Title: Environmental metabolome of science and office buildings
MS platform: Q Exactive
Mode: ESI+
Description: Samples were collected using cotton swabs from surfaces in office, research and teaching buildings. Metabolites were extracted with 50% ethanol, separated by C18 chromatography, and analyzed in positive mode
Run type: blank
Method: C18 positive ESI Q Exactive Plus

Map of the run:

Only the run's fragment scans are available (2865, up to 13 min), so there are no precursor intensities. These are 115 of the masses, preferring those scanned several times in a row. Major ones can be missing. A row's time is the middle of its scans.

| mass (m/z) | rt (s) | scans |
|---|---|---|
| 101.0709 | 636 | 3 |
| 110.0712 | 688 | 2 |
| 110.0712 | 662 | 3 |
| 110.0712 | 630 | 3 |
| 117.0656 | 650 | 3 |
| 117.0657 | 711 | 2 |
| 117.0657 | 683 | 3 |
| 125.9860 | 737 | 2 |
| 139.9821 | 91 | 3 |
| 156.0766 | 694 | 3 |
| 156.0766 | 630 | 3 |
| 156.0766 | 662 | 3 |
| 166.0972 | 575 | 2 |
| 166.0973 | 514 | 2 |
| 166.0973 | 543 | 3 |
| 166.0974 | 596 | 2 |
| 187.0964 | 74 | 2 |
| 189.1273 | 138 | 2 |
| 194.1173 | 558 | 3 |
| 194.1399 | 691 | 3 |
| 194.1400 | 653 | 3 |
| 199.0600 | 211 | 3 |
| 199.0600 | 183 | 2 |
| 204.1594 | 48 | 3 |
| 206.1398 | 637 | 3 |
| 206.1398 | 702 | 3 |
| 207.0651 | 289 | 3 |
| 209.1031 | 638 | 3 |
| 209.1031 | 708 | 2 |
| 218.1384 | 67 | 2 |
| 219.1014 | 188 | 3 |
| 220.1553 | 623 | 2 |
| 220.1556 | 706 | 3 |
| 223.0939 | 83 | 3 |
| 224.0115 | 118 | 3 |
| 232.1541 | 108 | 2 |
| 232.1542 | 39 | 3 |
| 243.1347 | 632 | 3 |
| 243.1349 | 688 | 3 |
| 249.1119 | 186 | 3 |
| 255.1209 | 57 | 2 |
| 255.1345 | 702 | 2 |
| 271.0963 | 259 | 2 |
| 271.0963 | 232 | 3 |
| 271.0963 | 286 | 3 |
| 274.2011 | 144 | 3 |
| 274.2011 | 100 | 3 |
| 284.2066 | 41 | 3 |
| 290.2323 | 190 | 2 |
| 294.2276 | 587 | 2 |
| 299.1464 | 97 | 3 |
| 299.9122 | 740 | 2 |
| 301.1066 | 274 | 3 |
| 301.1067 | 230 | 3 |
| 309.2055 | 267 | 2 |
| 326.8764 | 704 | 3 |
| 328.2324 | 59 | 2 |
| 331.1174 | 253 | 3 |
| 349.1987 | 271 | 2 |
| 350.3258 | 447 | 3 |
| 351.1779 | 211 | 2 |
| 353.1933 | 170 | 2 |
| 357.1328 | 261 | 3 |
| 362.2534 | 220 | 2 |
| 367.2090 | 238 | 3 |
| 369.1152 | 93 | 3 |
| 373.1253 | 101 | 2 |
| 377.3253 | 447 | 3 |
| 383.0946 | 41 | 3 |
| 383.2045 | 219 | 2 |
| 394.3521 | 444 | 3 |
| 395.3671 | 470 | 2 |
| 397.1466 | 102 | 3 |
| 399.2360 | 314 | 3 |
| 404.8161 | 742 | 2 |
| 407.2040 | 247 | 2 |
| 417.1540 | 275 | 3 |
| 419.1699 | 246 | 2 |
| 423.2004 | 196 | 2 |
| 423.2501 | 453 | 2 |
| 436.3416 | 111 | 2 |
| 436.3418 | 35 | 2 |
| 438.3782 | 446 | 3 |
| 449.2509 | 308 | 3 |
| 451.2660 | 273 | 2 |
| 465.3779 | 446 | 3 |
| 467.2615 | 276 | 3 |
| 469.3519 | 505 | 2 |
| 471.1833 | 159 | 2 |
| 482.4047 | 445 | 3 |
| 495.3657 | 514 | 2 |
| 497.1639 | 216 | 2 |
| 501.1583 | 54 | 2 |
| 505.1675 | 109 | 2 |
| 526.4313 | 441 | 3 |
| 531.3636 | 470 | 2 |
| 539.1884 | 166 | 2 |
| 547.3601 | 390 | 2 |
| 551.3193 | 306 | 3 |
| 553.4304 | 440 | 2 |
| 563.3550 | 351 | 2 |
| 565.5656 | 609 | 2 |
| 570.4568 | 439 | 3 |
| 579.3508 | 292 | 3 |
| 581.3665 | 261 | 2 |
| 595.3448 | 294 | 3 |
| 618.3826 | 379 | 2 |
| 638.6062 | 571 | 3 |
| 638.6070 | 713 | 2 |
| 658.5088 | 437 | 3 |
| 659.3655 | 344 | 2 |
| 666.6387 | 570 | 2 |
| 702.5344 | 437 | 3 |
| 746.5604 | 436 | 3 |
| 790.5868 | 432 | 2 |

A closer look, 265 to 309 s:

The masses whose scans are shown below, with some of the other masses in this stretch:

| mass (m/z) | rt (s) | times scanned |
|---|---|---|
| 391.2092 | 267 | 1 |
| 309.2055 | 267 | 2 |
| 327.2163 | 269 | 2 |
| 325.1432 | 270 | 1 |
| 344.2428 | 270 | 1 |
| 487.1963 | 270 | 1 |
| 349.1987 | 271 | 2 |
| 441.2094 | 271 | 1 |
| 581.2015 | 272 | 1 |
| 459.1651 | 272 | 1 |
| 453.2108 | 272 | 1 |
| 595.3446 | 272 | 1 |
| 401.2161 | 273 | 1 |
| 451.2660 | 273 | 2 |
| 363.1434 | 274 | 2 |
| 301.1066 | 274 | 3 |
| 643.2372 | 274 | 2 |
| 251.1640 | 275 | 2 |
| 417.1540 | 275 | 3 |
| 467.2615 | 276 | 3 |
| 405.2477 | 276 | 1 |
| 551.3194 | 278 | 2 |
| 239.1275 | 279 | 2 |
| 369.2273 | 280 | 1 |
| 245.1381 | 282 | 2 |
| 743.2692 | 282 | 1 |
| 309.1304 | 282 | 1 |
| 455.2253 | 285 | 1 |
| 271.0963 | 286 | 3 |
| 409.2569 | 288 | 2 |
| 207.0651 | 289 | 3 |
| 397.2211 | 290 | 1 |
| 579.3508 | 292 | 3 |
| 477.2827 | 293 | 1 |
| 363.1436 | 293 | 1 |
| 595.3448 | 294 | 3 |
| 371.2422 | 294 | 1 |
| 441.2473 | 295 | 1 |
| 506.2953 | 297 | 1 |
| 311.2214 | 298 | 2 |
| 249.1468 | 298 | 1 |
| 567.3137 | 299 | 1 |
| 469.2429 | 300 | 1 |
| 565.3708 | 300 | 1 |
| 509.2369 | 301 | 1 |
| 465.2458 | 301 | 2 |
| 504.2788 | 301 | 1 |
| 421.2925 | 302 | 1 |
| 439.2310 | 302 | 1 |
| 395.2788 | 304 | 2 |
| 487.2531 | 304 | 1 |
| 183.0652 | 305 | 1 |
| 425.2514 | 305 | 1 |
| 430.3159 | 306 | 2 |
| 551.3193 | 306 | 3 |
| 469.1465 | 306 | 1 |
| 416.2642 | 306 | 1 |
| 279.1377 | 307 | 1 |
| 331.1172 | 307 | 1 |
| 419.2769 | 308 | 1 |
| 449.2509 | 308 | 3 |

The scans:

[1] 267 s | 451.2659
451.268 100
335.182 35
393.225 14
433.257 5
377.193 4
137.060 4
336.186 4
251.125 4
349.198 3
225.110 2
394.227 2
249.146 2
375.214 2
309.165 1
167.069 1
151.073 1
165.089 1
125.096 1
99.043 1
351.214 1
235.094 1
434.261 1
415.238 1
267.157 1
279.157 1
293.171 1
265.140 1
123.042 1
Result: Best ion formula, uncertain: C23H40NaO7+. This scan alone may not settle the call.

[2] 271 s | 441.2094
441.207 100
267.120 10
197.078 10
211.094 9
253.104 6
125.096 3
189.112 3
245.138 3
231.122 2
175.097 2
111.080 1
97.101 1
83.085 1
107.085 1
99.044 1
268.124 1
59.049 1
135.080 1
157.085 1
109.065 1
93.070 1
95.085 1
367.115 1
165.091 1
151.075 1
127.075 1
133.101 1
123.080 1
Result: Fragments: 267.120 C12H20NaO5+, 197.078 C8H14NaO4+. Best ion formula, uncertain: C20H34NaO9+.

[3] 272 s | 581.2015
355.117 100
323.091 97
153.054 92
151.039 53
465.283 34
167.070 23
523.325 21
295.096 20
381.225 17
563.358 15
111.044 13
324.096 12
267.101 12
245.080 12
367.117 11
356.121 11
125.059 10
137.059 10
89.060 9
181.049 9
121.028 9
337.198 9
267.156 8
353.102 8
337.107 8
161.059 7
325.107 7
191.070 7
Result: Fragments: 355.117 C20H19O6+, 323.091 C19H15O5+. Best ion formula, uncertain: C31H33O11+.

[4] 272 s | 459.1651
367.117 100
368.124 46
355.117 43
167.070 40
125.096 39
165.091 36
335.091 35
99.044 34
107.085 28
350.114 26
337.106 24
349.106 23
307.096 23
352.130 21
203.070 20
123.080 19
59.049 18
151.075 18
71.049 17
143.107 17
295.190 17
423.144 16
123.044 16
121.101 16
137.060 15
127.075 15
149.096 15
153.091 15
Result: Neutral losses: 2 H2O to 423.144. Best ion formula, uncertain: C24H27O9+.

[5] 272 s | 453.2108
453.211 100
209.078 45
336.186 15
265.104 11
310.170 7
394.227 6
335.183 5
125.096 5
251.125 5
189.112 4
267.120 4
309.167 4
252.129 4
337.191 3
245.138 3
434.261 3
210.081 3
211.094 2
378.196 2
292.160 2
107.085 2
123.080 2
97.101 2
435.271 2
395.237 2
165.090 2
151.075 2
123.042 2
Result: Assigned ions: 335.183 C17H28NaO5+, 265.104 C12H18NaO5+, 209.078 C9H14NaO4+, 125.096 C8H13O+. Best ion formula, uncertain: C21H34NaO9+.

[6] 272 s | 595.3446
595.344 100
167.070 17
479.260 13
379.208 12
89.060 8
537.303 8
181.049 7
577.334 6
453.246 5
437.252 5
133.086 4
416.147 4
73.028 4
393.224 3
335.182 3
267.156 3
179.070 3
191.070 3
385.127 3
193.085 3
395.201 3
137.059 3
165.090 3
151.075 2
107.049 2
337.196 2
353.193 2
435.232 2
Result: Neutral losses: H2O to 577.334. Peaks explained: 479.260 C24H40NaO8+, 379.208 C19H32NaO6+, 167.070 C9H11O3+, 89.060 C4H9O2+. Best ion formula, uncertain: C30H52NaO10+.

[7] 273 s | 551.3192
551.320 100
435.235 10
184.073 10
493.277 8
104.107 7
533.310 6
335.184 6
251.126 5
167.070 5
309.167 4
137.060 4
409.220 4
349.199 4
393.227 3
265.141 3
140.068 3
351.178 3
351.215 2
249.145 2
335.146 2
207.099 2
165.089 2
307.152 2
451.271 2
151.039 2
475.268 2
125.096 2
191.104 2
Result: By mass alone: 137.060 C8H9O2+, 125.096 C8H13O+, 104.107 C5H14NO+. Possible markers: 104.107 (choline).

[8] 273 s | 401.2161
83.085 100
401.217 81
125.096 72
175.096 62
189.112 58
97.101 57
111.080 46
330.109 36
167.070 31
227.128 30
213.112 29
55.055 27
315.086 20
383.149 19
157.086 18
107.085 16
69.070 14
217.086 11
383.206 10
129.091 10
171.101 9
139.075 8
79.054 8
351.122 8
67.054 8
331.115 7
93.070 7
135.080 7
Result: Assigned ions: 189.112 C9H17O4+, 175.096 C8H15O4+, 125.096 C8H13O+, 111.080 C7H11O+, 97.101 C7H13+, 83.085 C6H11+. Best ion formula, uncertain: C20H33O8+.

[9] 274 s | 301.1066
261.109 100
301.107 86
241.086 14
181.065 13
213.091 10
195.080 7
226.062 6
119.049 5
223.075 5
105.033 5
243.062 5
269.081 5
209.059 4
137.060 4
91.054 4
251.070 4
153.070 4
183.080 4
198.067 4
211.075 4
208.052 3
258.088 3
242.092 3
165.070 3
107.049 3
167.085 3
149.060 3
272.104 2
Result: Neutral losses: C2H4O2 to 241.086. Peaks explained: 241.086 C15H13O3+, 181.065 C13H9O+. Composition C17H17O5+; not identified further.

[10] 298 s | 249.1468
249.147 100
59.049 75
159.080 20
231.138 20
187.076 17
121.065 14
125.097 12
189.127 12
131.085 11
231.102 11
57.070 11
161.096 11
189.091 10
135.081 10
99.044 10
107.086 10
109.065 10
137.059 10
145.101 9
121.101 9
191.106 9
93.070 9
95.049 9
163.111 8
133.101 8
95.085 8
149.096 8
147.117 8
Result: By mass alone: 161.096 C11H13O+, 131.085 C10H11+, 121.065 C8H9O+, 59.049 C3H7O+, 57.070 C4H9+.

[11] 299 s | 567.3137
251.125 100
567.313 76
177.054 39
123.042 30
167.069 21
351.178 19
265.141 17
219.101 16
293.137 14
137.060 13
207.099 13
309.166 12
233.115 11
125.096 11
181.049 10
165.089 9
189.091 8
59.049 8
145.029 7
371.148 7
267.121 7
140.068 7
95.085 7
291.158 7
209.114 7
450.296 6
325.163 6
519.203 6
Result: By mass alone: 137.060 C8H9O2+, 125.096 C8H13O+, 95.085 C7H11+, 59.049 C3H7O+.

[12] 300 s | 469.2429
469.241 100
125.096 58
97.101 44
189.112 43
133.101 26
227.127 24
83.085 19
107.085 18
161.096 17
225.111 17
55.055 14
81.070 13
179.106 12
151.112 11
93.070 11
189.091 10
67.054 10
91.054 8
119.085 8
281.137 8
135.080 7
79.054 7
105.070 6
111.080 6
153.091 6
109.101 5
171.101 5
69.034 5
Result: Assigned ions: 189.112 C9H17O4+, 133.101 C10H13+, 125.096 C8H13O+, 97.101 C7H13+. Best ion formula, uncertain: C24H37O9+.

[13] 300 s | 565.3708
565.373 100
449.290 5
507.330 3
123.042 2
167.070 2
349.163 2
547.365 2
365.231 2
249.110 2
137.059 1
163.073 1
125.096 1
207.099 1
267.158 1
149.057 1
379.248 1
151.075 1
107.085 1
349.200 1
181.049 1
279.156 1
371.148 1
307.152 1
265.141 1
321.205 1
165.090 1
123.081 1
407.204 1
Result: By mass alone: 137.059 C8H9O2+, 125.096 C8H13O+, 123.081 C8H11O+, 107.085 C8H11+.

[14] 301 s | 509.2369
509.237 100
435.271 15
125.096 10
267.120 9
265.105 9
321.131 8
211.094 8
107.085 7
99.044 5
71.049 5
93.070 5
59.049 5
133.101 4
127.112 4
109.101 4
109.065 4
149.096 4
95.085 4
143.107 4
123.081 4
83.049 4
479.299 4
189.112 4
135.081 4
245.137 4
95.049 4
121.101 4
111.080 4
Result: By mass alone: 125.096 C8H13O+, 107.085 C8H11+, 99.044 C5H7O2+, 93.070 C7H9+, 71.049 C4H7O+.

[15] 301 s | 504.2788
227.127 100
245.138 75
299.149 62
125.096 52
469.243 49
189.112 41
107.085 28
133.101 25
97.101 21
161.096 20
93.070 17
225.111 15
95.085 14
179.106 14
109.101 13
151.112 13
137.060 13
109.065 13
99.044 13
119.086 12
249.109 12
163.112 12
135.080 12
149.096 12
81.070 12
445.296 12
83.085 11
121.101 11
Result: Likely formula C24H38O10 ([M+NH4]+, ion C24H42NO10+). This scan alone may not settle the call.

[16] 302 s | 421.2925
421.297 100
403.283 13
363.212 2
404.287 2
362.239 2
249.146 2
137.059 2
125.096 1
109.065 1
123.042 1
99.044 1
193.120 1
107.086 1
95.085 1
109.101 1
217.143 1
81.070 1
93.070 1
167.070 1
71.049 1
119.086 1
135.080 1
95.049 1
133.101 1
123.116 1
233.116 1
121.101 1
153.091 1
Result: By mass alone: 125.096 C8H13O+, 109.065 C7H9O+, 107.086 C8H11+, 99.044 C5H7O2+, 95.085 C7H11+.

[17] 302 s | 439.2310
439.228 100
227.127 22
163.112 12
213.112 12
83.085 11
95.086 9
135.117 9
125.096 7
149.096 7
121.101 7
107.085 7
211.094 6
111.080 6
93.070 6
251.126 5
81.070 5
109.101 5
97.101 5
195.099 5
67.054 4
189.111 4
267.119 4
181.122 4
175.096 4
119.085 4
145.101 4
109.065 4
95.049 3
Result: Likely formula C21H36O8 ([M+Na]+, ion C21H36NaO8+). This scan alone may not settle the call.

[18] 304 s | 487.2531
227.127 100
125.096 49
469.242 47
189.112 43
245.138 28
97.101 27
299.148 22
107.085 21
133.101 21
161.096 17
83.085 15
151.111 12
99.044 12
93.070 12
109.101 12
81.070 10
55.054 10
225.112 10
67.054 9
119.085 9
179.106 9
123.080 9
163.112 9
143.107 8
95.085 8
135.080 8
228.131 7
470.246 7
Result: Elutes with scan 15, and the two masses fit one molecule, C24H38O10, as [M+NH4]+ there and [M+H]+ here. That would make the ion C24H39O10+.

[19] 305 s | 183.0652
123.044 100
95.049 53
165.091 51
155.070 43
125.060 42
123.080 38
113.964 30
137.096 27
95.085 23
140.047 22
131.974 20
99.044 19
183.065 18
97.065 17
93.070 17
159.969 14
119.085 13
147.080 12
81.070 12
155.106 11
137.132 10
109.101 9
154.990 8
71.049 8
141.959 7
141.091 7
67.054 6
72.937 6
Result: Neutral losses: CO to 155.070, C2H4O2 to 123.044, C3H2O3 to 97.065. Fragment formulas: 155.070 C8H11O3+, 123.044 C7H7O2+, 95.049 C6H7O+. Tentatively Syringaldehyde, COc1cc(C=O)cc(OC)c1O or a related isomer (C9H10O4, [M+H]+). Class: Phenols.
Ranked candidates for C9H10O4 [M+H]+: Syringaldehyde, COc1cc(C=O)cc(OC)c1O, p=0.19 | not listed, p=0.81

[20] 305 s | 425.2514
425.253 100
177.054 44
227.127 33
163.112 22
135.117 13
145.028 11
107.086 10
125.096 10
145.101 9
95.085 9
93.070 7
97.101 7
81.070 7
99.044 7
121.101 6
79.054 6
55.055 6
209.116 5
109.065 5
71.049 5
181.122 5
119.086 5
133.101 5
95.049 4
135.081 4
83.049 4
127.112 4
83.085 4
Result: Assigned ions: 227.127 C12H19O4+, 177.054 C10H9O3+, 163.112 C11H15O+, 135.117 C10H15+. Likely formula C23H36O7 ([M+H]+, ion C23H37O7+).

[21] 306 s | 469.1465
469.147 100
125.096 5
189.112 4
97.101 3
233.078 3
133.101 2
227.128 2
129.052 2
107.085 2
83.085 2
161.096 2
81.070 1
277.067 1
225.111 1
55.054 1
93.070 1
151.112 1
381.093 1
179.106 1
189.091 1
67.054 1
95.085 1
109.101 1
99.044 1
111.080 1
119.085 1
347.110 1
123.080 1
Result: Likely formula C23H26O9 ([M+Na]+, ion C23H26NaO9+).

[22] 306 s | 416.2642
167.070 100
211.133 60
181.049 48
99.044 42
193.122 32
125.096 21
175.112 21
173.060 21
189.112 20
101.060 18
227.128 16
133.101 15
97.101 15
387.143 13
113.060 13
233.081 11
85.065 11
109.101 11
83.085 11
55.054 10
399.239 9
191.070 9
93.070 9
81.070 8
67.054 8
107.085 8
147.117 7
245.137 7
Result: Assigned ions: 211.133 C12H19O3+, 181.049 C9H9O4+, 167.070 C9H11O3+. Likely formula C21H34O7 ([M+NH4]+, ion C21H38NO7+).

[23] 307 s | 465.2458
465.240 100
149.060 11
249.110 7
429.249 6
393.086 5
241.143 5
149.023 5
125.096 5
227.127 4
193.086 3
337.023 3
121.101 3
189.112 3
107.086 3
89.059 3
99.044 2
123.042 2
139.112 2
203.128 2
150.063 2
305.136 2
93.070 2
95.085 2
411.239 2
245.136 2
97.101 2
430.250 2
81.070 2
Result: By mass alone: 125.096 C8H13O+, 121.101 C9H13+, 107.086 C8H11+, 99.044 C5H7O2+, 89.059 C4H9O2+. Possible markers: 89.059 (polyethylene glycol unit). Formula candidates: C23H38NaO8+, score 0.24.

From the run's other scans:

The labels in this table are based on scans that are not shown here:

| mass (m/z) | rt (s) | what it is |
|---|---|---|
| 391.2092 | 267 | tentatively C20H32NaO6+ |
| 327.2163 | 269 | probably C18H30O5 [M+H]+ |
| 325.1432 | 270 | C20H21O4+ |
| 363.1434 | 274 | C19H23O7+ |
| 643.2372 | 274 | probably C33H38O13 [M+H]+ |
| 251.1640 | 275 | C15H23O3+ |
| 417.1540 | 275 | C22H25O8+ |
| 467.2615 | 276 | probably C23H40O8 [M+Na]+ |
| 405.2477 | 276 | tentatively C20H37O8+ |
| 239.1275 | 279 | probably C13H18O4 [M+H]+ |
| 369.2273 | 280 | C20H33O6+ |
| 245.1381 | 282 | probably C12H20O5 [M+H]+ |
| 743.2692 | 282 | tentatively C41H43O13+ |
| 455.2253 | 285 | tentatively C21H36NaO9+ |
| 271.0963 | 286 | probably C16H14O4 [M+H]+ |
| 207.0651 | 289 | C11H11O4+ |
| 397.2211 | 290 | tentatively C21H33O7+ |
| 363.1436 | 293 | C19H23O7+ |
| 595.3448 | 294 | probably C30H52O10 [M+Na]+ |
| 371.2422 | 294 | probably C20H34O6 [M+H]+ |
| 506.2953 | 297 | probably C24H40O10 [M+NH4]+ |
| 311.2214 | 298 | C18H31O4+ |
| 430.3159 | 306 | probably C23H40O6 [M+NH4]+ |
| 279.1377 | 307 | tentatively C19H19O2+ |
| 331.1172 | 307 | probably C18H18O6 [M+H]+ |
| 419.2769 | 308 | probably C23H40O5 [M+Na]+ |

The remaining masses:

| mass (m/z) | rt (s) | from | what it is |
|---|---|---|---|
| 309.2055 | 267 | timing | probably [M+H-H2O]+ of the molecule that gives 327.2163 (C18H30O5) |
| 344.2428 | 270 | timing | probably [M+NH4]+ of the molecule that gives 327.2163 (C18H30O5) |
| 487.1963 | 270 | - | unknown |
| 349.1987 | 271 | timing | probably [M+Na]+ of the molecule that gives 327.2163 (C18H30O5) |
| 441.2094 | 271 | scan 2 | tentatively C20H34NaO9+ |
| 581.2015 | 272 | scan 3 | tentatively C31H33O11+ |
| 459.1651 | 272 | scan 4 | tentatively C24H27O9+ |
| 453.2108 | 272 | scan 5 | tentatively C21H34NaO9+ |
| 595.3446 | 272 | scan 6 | tentatively C30H52NaO10+ |
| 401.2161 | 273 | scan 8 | tentatively C20H33O8+ |
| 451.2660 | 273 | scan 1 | tentatively C23H40NaO7+ |
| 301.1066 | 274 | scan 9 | probably C17H17O5+ |
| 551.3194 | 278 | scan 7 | unknown |
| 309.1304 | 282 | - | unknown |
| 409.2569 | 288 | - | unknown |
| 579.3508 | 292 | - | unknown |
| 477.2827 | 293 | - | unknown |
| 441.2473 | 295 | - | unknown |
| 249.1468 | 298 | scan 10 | unknown |
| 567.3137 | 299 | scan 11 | unknown |
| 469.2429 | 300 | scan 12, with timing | probably [M+H-H2O]+ of the molecule that gives 504.2788 (C24H38O10) |
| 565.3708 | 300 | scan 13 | unknown |
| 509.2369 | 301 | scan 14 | unknown |
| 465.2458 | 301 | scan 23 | unknown |
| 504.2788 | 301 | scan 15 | probably C24H38O10 [M+NH4]+ |
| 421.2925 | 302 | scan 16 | unknown |
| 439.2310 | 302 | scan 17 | probably C21H36O8 [M+Na]+ |
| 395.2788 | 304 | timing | probably [M+H-H2O]+ of the molecule that gives 430.3159 (C23H40O6) |
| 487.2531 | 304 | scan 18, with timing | probably [M+H]+ of the molecule that gives 504.2788 (C24H38O10) |
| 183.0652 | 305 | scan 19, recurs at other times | tentatively Syringaldehyde or an isomer, C9H10O4 [M+H]+ (perhaps background, or a peak's tail) |
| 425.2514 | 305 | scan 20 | probably C23H36O7 [M+H]+ |
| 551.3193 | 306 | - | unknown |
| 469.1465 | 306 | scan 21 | probably C23H26O9 [M+Na]+ |
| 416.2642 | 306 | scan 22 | probably C21H34O7 [M+NH4]+ |
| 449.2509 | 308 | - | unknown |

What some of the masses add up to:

- At 269 s, 4 masses probably come from one molecule, C18H30O5: 327.2163 [M+H]+, 349.1987 [M+Na]+, 344.2428 [M+NH4]+ and 309.2055 [M+H-H2O]+.
- At 301 s, 3 masses probably come from one molecule, C24H38O10: 504.2788 [M+NH4]+, 487.2531 [M+H]+ and 469.2429 [M+H-H2O]+.
- At 306 s, 2 masses probably come from one molecule, C23H40O6: 430.3159 [M+NH4]+ and 395.2788 [M+H-H2O]+.